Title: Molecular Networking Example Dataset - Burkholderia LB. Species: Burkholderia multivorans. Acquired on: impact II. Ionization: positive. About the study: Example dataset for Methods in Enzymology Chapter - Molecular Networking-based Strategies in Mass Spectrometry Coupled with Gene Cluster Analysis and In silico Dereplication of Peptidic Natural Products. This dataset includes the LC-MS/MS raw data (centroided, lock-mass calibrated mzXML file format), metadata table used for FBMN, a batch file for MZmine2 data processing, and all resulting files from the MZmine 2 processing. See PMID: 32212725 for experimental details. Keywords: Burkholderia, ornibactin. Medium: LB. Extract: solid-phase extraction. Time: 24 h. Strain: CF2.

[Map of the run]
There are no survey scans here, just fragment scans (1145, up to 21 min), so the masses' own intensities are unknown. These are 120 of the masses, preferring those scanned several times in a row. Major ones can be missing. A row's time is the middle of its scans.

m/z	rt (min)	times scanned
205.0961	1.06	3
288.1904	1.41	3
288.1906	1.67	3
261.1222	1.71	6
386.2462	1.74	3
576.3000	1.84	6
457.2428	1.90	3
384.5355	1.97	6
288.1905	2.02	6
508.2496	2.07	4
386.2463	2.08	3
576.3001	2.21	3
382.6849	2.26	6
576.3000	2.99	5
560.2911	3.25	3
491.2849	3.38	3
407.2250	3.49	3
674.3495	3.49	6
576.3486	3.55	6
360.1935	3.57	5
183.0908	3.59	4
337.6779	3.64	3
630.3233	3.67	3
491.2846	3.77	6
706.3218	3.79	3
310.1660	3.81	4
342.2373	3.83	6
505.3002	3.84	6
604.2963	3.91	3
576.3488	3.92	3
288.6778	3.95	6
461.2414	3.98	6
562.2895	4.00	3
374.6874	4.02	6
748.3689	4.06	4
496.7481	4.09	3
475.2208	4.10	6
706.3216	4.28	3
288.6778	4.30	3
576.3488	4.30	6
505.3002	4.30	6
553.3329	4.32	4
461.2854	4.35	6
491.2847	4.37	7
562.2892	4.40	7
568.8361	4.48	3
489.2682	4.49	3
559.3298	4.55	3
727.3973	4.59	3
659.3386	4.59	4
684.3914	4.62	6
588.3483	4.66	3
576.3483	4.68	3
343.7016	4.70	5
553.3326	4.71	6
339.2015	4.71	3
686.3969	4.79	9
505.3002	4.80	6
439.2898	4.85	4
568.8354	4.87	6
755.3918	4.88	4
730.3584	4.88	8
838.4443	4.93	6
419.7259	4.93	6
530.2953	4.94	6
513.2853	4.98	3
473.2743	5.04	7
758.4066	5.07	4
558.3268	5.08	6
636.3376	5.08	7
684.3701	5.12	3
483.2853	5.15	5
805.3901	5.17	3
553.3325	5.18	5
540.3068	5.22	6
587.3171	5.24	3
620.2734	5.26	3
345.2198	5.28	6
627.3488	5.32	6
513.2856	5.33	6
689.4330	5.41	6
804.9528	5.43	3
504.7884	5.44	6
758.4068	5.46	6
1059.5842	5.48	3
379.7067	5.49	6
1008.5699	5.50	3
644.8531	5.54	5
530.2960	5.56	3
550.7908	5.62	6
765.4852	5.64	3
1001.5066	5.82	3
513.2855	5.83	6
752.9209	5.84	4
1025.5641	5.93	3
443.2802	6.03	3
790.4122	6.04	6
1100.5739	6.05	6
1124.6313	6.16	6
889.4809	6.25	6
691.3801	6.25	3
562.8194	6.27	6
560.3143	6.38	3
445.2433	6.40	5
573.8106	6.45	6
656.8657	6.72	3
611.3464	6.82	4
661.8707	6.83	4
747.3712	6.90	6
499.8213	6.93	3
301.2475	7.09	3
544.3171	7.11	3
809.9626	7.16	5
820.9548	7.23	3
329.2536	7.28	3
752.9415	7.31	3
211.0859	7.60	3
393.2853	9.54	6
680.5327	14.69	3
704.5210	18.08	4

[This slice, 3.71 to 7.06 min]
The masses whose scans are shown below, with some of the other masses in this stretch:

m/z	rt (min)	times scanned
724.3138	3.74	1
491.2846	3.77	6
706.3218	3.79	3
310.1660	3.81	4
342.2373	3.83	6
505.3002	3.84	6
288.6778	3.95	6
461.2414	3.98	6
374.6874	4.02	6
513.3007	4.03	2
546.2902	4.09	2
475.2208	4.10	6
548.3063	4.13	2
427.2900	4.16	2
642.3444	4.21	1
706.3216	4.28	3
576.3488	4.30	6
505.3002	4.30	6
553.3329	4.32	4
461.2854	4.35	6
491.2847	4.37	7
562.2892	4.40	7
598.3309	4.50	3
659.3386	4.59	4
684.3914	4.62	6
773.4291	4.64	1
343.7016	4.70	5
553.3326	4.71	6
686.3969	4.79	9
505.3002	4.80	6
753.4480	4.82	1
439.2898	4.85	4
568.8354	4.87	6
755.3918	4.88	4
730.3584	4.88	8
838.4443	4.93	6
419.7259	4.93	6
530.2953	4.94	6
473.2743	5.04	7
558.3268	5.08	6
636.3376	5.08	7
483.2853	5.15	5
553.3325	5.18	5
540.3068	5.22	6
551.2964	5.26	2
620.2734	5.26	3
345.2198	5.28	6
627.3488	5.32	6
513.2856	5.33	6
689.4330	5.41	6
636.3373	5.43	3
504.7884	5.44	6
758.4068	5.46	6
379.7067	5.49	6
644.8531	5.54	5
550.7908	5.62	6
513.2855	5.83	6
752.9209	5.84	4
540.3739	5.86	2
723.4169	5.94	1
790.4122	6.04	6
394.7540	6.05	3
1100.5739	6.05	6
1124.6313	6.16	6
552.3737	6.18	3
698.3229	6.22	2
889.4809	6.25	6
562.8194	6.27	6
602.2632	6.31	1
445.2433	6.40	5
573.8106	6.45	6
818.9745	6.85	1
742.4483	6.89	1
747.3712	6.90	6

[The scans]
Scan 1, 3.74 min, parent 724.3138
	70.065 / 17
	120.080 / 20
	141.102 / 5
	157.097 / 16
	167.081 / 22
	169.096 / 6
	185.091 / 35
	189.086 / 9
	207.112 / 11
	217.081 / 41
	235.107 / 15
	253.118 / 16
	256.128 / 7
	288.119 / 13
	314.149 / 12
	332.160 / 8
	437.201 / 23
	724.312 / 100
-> Likely formula C31H45N7O13 ([M+H]+, ion C31H46N7O13+).
Peak formulas, by exact mass:
724.312 precursor
314.149 C17H20N3O3+
256.128 C11H18N3O4+
235.107 C12H15N2O3+
217.081 C8H13N2O5+
207.112 C11H15N2O2+
189.086 C7H13N2O4+
185.091 C8H13N2O3+
169.096 C8H13N2O2+
167.081 C8H11N2O2+
157.097 C7H13N2O2+
141.102 C7H13N2O+
120.080 C8H10N+
70.065 C4H8N+

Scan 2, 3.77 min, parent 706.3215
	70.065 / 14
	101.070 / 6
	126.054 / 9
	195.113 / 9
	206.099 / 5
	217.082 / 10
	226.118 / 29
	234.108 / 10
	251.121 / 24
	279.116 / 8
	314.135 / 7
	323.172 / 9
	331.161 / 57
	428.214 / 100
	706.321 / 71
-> Likely formula C32H47N7O9S ([M+H]+, ion C32H48N7O9S+). Class: Polypeptides.
Chance of each structure for C32H47N7O9S [M+H]+:
CSCCC(N)C(=O)NC(Cc1ccccc1)C(=O)N1CCCC1C(=O)N1CCCC1C(=O)NC(CCC(N)=O)C(=O)NC(CO)C(=O)O (in silico) 19%
not listed 81%
Peak formulas, by exact mass:
706.321 precursor
428.214 C18H30N5O7+
331.161 C13H23N4O6+
251.121 C13H19N2OS+
234.108 C8H16N3O5+
226.118 C10H16N3O3+
195.113 C10H15N2O2+
126.054 C6H8NO2+
101.070 C4H9N2O+
70.065 C4H8N+

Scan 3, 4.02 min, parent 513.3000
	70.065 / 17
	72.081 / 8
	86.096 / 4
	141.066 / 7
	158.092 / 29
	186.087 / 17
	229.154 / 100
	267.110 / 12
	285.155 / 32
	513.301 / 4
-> Likely formula C23H40N6O7 ([M+H]+, ion C23H41N6O7+).
Chance of each structure for C23H40N6O7 [M+H]+:
CCC(C)C(NC(=O)C1CCCN1C(=O)C(NC(=O)C(C)NC(=O)C(N)CC(N)=O)C(C)C)C(=O)O (in silico) 10%
CC(C)CC(NC(=O)C1CCCN1C(=O)C(NC(=O)C(C)NC(=O)C(N)CC(N)=O)C(C)C)C(=O)O (in silico) 4%
not listed 86%
Peak formulas, by exact mass:
513.301 precursor
285.155 C12H21N4O4+
229.154 C11H21N2O3+
186.087 C7H12N3O3+
158.092 C6H12N3O2+
141.066 C6H9N2O2+
86.096 C5H12N+
72.081 C4H10N+
70.065 C4H8N+

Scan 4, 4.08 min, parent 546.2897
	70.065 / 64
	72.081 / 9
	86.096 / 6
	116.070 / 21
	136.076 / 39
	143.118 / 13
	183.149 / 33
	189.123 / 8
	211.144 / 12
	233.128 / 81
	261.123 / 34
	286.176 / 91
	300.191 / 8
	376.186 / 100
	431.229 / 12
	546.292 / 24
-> Likely formula C27H39N5O7 ([M+H]+, ion C27H40N5O7+). Class: Polypeptides.
Peak formulas, by exact mass:
546.292 precursor
431.229 C22H31N4O5+
376.186 C19H26N3O5+
300.191 C14H26N3O4+
286.176 C13H24N3O4+
261.123 C14H17N2O3+
233.128 C13H17N2O2+
211.144 C11H19N2O2+
189.123 C8H17N2O3+
183.149 C10H19N2O+
143.118 C7H15N2O+
136.076 C8H10NO+
116.070 C5H10NO2+
86.096 C5H12N+
72.081 C4H10N+
70.065 C4H8N+

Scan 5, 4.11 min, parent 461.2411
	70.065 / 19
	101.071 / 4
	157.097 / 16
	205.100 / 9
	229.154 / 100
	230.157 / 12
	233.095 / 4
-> The ion is C20H37N4O6S+. Class: Carboxylic acids and derivatives.
Peak formulas, by exact mass:
229.154 C11H21N2O3+
157.097 C7H13N2O2+
101.071 C4H9N2O+
70.065 C4H8N+

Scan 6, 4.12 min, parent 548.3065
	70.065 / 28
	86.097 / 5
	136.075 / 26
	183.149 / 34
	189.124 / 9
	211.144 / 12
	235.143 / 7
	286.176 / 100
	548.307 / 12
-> Likely formula C27H41N5O7 ([M+H]+, ion C27H42N5O7+). Class: Polypeptides.
Chance of each structure for C27H41N5O7 [M+H]+:
CC(C)CC(NC(=O)C1CCCN1C(=O)C(NC(=O)C(N)Cc1ccc(O)cc1)C(C)C)C(=O)NCC(=O)O (in silico) 7%
CCC(C)C(NC(=O)C1CCCN1C(=O)C(NC(=O)C(N)Cc1ccc(O)cc1)C(C)C)C(=O)NCC(=O)O (in silico) 4%
not listed 89%
Peak formulas, by exact mass:
548.307 precursor
286.176 C13H24N3O4+
235.143 C13H19N2O2+
211.144 C11H19N2O2+
189.124 C8H17N2O3+
183.149 C10H19N2O+
136.075 C8H10NO+
86.097 C5H12N+
70.065 C4H8N+

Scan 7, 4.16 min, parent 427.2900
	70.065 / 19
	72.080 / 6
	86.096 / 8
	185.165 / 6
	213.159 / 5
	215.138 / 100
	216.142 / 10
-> Likely formula C21H38N4O5 ([M+H]+, ion C21H39N4O5+). Class: Polypeptides.
Chance of each structure for C21H38N4O5 [M+H]+:
CC(C)CC(NC(=O)C(N)C(C)C)C(=O)N1CCCC1C(=O)NC(C(=O)O)C(C)C 15%
CCC(C)C(NC(=O)C(N)C(C)C)C(=O)N1CCCC1C(=O)NC(C(=O)O)C(C)C (in silico) 7%
not listed 78%
Peak formulas, by exact mass:
215.138 C10H19N2O3+
213.159 C11H21N2O2+
185.165 C10H21N2O+
86.096 C5H12N+
72.080 C4H10N+
70.065 C4H8N+

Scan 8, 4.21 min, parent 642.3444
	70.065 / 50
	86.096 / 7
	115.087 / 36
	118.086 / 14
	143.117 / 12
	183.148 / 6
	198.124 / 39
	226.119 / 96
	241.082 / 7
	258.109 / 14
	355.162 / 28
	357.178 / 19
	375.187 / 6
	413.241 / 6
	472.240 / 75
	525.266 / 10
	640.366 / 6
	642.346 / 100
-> Likely formula C28H47N7O10 ([M+H]+, ion C28H48N7O10+).
Peak formulas, by exact mass:
642.346 precursor
472.240 C20H34N5O8+
375.187 C15H27N4O7+
258.109 C11H12N7O+
226.119 C10H16N3O3+
198.124 C9H16N3O2+
183.148 C10H19N2O+
143.117 C7H15N2O+
118.086 C5H12NO2+
115.087 C5H11N2O+
86.096 C5H12N+
70.065 C4H8N+

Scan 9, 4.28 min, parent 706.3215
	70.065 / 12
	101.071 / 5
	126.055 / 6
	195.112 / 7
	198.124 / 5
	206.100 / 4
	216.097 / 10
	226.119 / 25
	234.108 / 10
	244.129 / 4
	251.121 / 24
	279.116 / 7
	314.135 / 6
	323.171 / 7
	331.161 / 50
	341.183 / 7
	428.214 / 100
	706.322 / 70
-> Likely formula C32H47N7O9S ([M+H]+, ion C32H48N7O9S+). Class: Polypeptides.
Chance of each structure for C32H47N7O9S [M+H]+:
CSCCC(N)C(=O)NC(Cc1ccccc1)C(=O)N1CCCC1C(=O)N1CCCC1C(=O)NC(CCC(N)=O)C(=O)NC(CO)C(=O)O (in silico) 19%
not listed 81%
Peak formulas, by exact mass:
706.322 precursor
428.214 C18H30N5O7+
331.161 C13H23N4O6+
323.171 C15H23N4O4+
251.121 C13H19N2OS+
226.119 C10H16N3O3+
216.097 C8H14N3O4+
198.124 C9H16N3O2+
195.112 C10H15N2O2+
126.055 C6H8NO2+
101.071 C4H9N2O+
70.065 C4H8N+

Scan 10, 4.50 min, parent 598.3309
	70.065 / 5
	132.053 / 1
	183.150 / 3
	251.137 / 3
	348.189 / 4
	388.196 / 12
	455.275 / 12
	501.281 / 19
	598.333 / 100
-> Likely formula C28H45N7O6 ([M+Na]+, ion C28H45N7NaO6+). Class: Polypeptides.
Peak formulas, by exact mass:
598.333 precursor
501.281 C25H37N6O5+ (C3H8NNaO lost)
251.137 C11H20N2NaO3+
183.150 C10H19N2O+
132.053 C5H7N3Na+
70.065 C4H8N+

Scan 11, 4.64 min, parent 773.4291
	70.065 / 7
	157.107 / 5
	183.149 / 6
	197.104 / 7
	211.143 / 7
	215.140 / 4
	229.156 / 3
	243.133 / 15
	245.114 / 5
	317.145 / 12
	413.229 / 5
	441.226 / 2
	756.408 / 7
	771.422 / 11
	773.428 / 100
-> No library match. Formula: undetermined. By mass alone: 157.107 C6H13N4O+, 70.065 C4H8N+.

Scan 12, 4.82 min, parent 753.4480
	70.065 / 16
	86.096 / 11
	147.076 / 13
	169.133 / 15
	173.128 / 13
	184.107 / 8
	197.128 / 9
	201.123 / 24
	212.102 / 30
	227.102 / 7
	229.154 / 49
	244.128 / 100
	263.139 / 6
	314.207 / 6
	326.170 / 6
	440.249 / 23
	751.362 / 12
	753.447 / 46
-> Likely formula C35H60N8O10 ([M+H]+, ion C35H61N8O10+). Class: Polypeptides.
Peak formulas, by exact mass:
753.447 precursor
263.139 C14H19N2O3+
244.128 C10H18N3O4+
229.154 C11H21N2O3+
212.102 C9H14N3O3+
201.123 C9H17N2O3+
197.128 C10H17N2O2+
184.107 C8H14N3O2+
173.128 C8H17N2O2+
169.133 C9H17N2O+
147.076 C5H11N2O3+
86.096 C5H12N+
70.065 C4H8N+

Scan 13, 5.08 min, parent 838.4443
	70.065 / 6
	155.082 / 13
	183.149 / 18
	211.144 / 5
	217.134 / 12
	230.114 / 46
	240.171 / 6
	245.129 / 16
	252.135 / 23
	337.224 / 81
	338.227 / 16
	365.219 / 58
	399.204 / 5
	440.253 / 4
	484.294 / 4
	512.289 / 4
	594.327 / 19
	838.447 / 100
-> Likely formula C41H59N9O10 ([M+H]+, ion C41H60N9O10+). Class: Peptidomimetics.
Chance of each structure for C41H59N9O10 [M+H]+:
CCC(C)C(NC(=O)C1CCCN1C(=O)CNC(=O)C1CCCN1C(=O)C(Cc1ccccc1)NC(=O)C1CCCN1)C(=O)N1CCCC1C(=O)NC(CC(N)=O)C(=O)O 52%
CC(C)CC(NC(=O)C1CCCN1C(=O)CNC(=O)C1CCCN1C(=O)C(Cc1ccccc1)NC(=O)C1CCCN1)C(=O)N1CCCC1C(=O)NC(CC(N)=O)C(=O)O (in silico) 5%
not listed 43%
Peak formulas, by exact mass:
838.447 precursor
252.135 C12H18N3O3+
245.129 C14H17N2O2+
240.171 C12H22N3O2+
217.134 C13H17N2O+
211.144 C11H19N2O2+
183.149 C10H19N2O+
155.082 C7H11N2O2+
70.065 C4H8N+

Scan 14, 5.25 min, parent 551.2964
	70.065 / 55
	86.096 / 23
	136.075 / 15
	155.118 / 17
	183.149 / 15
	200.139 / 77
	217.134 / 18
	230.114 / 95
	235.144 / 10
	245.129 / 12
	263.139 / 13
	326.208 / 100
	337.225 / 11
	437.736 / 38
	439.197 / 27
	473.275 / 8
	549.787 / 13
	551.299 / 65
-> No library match. Formula: undetermined. By mass alone: 155.118 C8H15N2O+, 86.096 C5H12N+, 70.065 C4H8N+.

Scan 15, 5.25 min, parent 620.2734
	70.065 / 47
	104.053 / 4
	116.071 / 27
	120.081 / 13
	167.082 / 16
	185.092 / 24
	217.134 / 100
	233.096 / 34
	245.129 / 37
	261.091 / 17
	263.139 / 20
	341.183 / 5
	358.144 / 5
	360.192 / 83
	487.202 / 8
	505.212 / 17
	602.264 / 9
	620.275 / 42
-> Likely formula C29H41N5O8S ([M+H]+, ion C29H42N5O8S+). Class: Polypeptides.
Chance of each structure for C29H41N5O8S [M+H]+:
CSCCC(NC(=O)C(N)CCC(=O)O)C(=O)N1CCCC1C(=O)NC(Cc1ccccc1)C(=O)N1CCCC1C(=O)O (in silico) 23%
not listed 77%
Peak formulas, by exact mass:
620.275 precursor
602.264 C29H40N5O7S+ (H2O lost)
505.212 C24H33N4O6S+
263.139 C14H19N2O3+
245.129 C14H17N2O2+
217.134 C13H17N2O+
185.092 C8H13N2O3+
167.082 C8H11N2O2+
120.081 C8H10N+
116.071 C5H10NO2+
104.053 C4H10NS+
70.065 C4H8N+

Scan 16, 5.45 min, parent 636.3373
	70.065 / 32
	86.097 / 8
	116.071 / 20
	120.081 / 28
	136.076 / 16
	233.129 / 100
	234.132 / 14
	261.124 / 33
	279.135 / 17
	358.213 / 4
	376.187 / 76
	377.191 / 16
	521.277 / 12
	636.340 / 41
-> Likely formula C34H45N5O7 ([M+H]+, ion C34H46N5O7+).
Chance of each structure for C34H45N5O7 [M+H]+:
CCC(C)C(NC(=O)C(N)Cc1ccccc1)C(=O)N1CCCC1C(=O)NC(Cc1ccc(O)cc1)C(=O)N1CCCC1C(=O)O (in silico) 7%
CC(C)CC(NC(=O)C(N)Cc1ccccc1)C(=O)N1CCCC1C(=O)NC(Cc1ccc(O)cc1)C(=O)N1CCCC1C(=O)O (in silico) 3%
not listed 90%
Peak formulas, by exact mass:
636.340 precursor
279.135 C17H17N3O+•
261.124 C14H17N2O3+
136.076 C8H10NO+
120.081 C8H10N+
116.071 C5H10NO2+
86.097 C5H12N+
70.065 C4H8N+

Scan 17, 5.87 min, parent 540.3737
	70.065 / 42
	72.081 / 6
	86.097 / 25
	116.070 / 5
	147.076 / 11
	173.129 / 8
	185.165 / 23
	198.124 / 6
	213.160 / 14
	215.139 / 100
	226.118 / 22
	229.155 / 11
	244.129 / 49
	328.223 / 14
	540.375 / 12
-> Likely formula C27H49N5O6 ([M+H]+, ion C27H50N5O6+). Class: Polypeptides.
Peak formulas, by exact mass:
540.375 precursor
328.223 C16H30N3O4+
244.129 C10H18N3O4+
229.155 C11H21N2O3+
226.118 C10H16N3O3+
215.139 C10H19N2O3+
213.160 C11H21N2O2+
198.124 C9H16N3O2+
185.165 C10H21N2O+
173.129 C8H17N2O2+
147.076 C5H11N2O3+
116.070 C5H10NO2+
86.097 C5H12N+
72.081 C4H10N+
70.065 C4H8N+

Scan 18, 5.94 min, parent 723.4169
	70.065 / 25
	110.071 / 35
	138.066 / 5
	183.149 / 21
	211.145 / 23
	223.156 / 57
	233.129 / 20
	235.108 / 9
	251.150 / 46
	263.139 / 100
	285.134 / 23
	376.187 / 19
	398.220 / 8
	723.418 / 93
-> Likely formula C37H54N8O7 ([M+H]+, ion C37H55N8O7+).
Peak formulas, by exact mass:
723.418 precursor
285.134 C15H17N4O2+
263.139 C14H19N2O3+
251.150 C12H19N4O2+
235.108 C12H15N2O3+
233.129 C13H17N2O2+
223.156 C11H19N4O+
211.145 C11H19N2O2+
183.149 C10H19N2O+
138.066 C6H8N3O+
110.071 C5H8N3+
70.065 C4H8N+

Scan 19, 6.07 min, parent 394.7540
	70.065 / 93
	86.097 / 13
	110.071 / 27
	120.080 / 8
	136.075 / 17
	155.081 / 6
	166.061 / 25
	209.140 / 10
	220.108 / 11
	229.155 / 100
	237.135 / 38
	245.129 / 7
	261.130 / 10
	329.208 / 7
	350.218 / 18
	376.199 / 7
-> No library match. Formula: undetermined. By mass alone: 136.075 C8H10NO+, 120.080 C8H10N+, 86.097 C5H12N+, 70.065 C4H8N+.

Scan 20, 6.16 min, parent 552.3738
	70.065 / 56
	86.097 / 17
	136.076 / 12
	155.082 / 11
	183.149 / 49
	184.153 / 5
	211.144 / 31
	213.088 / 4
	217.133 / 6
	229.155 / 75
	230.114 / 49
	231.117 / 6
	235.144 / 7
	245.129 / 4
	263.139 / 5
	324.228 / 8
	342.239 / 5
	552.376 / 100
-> Likely formula C28H49N5O6 ([M+H]+, ion C28H50N5O6+). Class: Carboxylic acids and derivatives.
Chance of each structure for C28H49N5O6 [M+H]+:
CC(C)CC(N)C(=O)N1CCCC1C(=O)NC(CC(C)C)C(=O)N1CCCC1C(=O)NC(CC(C)C)C(=O)O 23%
CCC(C)C(N)C(=O)N1CCCC1C(=O)NC(C(=O)N1CCCC1C(=O)NC(C(=O)O)C(C)CC)C(C)CC (in silico) 8%
not listed 69%
Peak formulas, by exact mass:
552.376 precursor
342.239 C17H32N3O4+
324.228 C17H30N3O3+
263.139 C14H19N2O3+
245.129 C14H17N2O2+
235.144 C13H19N2O2+
230.114 C9H16N3O4+
229.155 C11H21N2O3+
217.133 C13H17N2O+
211.144 C11H19N2O2+
183.149 C10H19N2O+
155.082 C7H11N2O2+
136.076 C8H10NO+
86.097 C5H12N+
70.065 C4H8N+

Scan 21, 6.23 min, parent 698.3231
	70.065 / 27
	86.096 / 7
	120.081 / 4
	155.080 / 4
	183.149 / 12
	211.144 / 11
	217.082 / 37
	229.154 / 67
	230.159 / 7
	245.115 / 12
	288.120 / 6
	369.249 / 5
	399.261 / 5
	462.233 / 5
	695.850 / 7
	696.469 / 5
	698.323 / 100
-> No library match. Formula: undetermined. By mass alone: 120.081 C8H10N+, 86.096 C5H12N+, 70.065 C4H8N+.

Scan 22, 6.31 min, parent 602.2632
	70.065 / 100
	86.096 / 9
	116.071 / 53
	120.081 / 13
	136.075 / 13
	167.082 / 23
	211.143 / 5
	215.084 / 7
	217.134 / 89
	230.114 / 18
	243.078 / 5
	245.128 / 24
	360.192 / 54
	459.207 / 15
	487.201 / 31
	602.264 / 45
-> Likely formula C29H39N5O7S ([M+H]+, ion C29H40N5O7S+). Class: Polypeptides.
Chance of each structure for C29H39N5O7S [M+H]+:
CSCCC(NC(=O)C1CCC(=O)N1)C(=O)N1CCCC1C(=O)NC(Cc1ccccc1)C(=O)N1CCCC1C(=O)O (in silico) 17%
not listed 83%
Peak formulas, by exact mass:
602.264 precursor
487.201 C24H31N4O5S+
245.128 C14H17N2O2+
230.114 C9H16N3O4+
217.134 C13H17N2O+
211.143 C11H19N2O2+
136.075 C8H10NO+
120.081 C8H10N+
116.071 C5H10NO2+
86.096 C5H12N+
70.065 C4H8N+

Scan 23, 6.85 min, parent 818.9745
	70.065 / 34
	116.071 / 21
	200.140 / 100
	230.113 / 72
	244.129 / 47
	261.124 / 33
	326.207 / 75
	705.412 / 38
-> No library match. Formula: undetermined. By mass alone: 116.071 C5H10NO2+, 70.065 C4H8N+.

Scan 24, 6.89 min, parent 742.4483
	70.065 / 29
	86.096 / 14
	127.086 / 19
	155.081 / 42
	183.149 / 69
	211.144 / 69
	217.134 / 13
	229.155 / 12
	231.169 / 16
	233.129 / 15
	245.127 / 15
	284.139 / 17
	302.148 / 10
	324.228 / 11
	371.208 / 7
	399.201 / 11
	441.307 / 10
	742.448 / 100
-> Likely formula C38H59N7O8 ([M+H]+, ion C38H60N7O8+). Class: Polypeptides.
Chance of each structure for C38H59N7O8 [M+H]+:
CCC(C)C(NC(=O)C(NC(=O)C1CCCN1C(=O)C(Cc1ccccc1)NC(=O)C1CCCN1C(=O)CN)C(C)CC)C(=O)NC(C(=O)O)C(C)C 48%
CCC(C)C(NC(=O)C1CCCN1C(=O)C(Cc1ccccc1)NC(=O)C1CCCN1C(=O)CN)C(=O)NC(CC(C)C)C(=O)NC(C(=O)O)C(C)C 12%
not listed 40%
Peak formulas, by exact mass:
742.448 precursor
441.307 C22H41N4O5+
324.228 C17H30N3O3+
302.148 C16H20N3O3+
284.139 C16H18N3O2+
233.129 C13H17N2O2+
231.169 C11H23N2O3+
229.155 C11H21N2O3+
217.134 C13H17N2O+
211.144 C11H19N2O2+
183.149 C10H19N2O+
155.081 C7H11N2O2+
127.086 C6H11N2O+
86.096 C5H12N+
70.065 C4H8N+

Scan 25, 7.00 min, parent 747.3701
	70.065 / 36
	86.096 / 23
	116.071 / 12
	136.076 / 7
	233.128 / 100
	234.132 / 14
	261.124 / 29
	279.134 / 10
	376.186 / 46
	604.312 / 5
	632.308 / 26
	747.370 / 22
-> Likely formula C39H50N6O9 ([M+H]+, ion C39H51N6O9+). Class: Polypeptides.
Chance of each structure for C39H50N6O9 [M+H]+:
CC(C)CC(NC(=O)C(Cc1ccccc1)NC(=O)C1CCC(=O)N1)C(=O)N1CCCC1C(=O)NC(Cc1ccc(O)cc1)C(=O)N1CCCC1C(=O)O (in silico) 18%
not listed 82%
Peak formulas, by exact mass:
747.370 precursor
632.308 C34H42N5O7+
604.312 C33H42N5O6+
376.186 C19H26N3O5+
261.124 C14H17N2O3+
233.128 C13H17N2O2+
136.076 C8H10NO+
116.071 C5H10NO2+
86.096 C5H12N+
70.065 C4H8N+

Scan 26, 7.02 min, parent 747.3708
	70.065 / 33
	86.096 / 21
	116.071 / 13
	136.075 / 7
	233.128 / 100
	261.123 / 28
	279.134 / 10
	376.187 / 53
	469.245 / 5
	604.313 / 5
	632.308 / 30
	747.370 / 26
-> Likely formula C39H50N6O9 ([M+H]+, ion C39H51N6O9+). Class: Polypeptides.
Chance of each structure for C39H50N6O9 [M+H]+:
CC(C)CC(NC(=O)C(Cc1ccccc1)NC(=O)C1CCC(=O)N1)C(=O)N1CCCC1C(=O)NC(Cc1ccc(O)cc1)C(=O)N1CCCC1C(=O)O (in silico) 18%
not listed 82%
Peak formulas, by exact mass:
747.370 precursor
632.308 C34H42N5O7+
376.187 C19H26N3O5+
261.123 C14H17N2O3+
233.128 C13H17N2O2+
136.075 C8H10NO+
116.071 C5H10NO2+
86.096 C5H12N+
70.065 C4H8N+

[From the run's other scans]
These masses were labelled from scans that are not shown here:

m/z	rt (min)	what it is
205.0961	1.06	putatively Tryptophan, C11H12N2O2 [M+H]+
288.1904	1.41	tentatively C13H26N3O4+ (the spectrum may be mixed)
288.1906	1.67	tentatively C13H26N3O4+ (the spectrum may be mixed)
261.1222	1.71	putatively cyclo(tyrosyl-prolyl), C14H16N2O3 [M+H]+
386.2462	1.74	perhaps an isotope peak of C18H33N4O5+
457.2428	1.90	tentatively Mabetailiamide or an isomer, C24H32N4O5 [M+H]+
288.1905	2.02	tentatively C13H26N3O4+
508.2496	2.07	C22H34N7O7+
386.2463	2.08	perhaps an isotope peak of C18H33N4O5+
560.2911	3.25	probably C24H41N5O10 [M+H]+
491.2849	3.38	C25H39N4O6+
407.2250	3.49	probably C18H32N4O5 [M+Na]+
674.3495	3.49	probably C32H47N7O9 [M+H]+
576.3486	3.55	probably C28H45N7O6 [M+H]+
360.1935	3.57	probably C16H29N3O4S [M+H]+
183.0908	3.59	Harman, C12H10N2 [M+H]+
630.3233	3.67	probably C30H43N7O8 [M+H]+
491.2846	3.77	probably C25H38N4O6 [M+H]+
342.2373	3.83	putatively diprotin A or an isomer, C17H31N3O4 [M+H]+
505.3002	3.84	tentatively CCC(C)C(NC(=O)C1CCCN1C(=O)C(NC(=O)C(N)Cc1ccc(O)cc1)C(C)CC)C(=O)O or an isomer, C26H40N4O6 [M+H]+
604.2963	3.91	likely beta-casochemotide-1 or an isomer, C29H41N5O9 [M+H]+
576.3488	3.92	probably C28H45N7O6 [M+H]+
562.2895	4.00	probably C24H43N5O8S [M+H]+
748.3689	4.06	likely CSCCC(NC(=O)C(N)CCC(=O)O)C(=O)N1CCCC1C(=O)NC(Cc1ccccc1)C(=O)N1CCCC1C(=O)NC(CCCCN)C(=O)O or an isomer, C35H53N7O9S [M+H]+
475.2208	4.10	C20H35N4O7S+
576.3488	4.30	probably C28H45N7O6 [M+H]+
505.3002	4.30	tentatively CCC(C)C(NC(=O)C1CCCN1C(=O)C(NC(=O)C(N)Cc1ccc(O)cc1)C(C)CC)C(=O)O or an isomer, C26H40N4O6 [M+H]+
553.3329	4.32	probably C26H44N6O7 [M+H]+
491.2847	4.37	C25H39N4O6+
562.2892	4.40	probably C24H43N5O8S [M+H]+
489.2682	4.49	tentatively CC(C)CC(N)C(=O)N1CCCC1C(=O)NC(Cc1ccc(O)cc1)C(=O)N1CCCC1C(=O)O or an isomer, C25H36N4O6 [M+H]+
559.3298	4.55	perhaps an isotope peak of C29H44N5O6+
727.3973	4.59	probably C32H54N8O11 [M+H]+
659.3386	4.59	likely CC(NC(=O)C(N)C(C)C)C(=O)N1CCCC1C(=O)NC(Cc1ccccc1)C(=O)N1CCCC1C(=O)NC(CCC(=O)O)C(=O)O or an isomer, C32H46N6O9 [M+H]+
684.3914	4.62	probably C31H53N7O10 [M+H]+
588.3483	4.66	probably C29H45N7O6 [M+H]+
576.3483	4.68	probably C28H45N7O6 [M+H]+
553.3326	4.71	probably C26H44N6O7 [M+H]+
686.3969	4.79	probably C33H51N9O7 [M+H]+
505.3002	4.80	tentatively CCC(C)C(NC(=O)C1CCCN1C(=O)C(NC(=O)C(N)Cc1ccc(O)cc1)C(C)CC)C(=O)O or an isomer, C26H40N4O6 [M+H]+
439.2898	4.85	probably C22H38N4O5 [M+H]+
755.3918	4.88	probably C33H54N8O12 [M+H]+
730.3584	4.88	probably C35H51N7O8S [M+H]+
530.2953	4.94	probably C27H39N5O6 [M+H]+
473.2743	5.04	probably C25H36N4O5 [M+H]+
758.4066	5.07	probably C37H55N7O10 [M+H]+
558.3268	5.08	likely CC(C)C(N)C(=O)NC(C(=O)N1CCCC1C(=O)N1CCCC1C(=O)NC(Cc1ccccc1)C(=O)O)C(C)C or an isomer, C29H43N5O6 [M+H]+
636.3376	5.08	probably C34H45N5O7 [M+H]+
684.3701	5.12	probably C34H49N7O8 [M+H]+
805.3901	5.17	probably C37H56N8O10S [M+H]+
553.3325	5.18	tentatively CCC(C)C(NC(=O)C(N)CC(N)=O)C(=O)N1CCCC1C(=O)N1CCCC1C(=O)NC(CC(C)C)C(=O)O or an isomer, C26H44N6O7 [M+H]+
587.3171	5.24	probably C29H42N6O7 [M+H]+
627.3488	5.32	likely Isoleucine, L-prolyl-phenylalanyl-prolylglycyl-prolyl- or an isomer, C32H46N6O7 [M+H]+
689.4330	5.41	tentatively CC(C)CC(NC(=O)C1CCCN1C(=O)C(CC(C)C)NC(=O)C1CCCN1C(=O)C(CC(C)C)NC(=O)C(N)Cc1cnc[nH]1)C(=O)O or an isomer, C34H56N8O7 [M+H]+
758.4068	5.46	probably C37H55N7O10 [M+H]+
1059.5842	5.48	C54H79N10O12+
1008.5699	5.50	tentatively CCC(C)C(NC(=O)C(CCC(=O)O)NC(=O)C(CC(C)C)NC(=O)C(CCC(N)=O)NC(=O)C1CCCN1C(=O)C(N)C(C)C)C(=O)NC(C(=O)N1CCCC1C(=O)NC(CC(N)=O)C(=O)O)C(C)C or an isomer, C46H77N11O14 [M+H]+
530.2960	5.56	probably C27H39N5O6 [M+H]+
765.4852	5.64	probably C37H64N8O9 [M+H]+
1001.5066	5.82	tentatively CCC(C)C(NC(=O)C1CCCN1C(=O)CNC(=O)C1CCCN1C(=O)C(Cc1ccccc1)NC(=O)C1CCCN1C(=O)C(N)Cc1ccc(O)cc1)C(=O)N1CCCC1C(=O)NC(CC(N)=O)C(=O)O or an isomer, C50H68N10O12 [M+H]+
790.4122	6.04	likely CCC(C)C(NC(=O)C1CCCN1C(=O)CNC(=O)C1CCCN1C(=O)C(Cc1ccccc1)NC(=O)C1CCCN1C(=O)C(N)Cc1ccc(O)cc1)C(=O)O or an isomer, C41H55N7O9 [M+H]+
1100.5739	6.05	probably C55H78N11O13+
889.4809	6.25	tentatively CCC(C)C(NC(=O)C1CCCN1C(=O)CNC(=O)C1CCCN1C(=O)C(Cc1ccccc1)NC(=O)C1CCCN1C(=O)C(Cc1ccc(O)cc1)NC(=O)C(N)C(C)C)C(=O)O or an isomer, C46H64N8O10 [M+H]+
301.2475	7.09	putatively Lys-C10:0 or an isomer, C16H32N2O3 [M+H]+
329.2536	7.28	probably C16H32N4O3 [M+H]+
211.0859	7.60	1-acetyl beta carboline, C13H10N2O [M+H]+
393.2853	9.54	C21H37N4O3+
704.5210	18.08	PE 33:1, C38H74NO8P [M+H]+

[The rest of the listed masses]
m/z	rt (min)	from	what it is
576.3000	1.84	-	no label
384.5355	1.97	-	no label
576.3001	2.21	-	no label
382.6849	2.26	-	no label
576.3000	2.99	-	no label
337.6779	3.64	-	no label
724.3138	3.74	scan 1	probably C31H45N7O13 [M+H]+
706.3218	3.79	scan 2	probably C32H47N7O9S [M+H]+
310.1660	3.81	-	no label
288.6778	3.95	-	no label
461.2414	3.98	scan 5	C20H37N4O6S+
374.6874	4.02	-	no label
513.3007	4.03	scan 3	probably C23H40N6O7 [M+H]+
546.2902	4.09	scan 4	probably C27H39N5O7 [M+H]+
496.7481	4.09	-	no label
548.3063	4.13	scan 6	probably C27H41N5O7 [M+H]+
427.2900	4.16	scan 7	probably C21H38N4O5 [M+H]+
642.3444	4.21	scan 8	probably C28H47N7O10 [M+H]+
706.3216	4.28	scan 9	probably C32H47N7O9S [M+H]+
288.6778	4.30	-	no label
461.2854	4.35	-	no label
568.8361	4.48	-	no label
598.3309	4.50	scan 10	probably C28H45N7O6 [M+Na]+
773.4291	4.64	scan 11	no label
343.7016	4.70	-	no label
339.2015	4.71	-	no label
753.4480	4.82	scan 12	probably C35H60N8O10 [M+H]+
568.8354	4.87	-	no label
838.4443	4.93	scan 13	probably C41H59N9O10 [M+H]+
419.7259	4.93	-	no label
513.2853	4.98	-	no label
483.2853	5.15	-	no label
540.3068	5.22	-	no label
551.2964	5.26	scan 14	no label
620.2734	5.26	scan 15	probably C29H41N5O8S [M+H]+
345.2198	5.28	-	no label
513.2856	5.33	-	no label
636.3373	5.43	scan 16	probably C34H45N5O7 [M+H]+
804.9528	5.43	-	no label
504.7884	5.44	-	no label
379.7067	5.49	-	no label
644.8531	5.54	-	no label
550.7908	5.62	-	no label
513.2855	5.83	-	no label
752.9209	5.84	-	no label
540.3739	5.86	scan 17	probably C27H49N5O6 [M+H]+
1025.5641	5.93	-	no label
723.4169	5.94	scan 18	probably C37H54N8O7 [M+H]+
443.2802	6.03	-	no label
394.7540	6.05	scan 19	no label
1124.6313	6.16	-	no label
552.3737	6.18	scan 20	probably C28H49N5O6 [M+H]+
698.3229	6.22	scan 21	no label
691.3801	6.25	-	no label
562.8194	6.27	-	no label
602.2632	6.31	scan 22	probably C29H39N5O7S [M+H]+
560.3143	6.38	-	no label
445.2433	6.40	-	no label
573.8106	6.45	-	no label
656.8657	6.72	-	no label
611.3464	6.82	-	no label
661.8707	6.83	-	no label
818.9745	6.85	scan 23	no label
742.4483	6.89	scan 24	probably C38H59N7O8 [M+H]+
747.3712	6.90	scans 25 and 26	probably C39H50N6O9 [M+H]+
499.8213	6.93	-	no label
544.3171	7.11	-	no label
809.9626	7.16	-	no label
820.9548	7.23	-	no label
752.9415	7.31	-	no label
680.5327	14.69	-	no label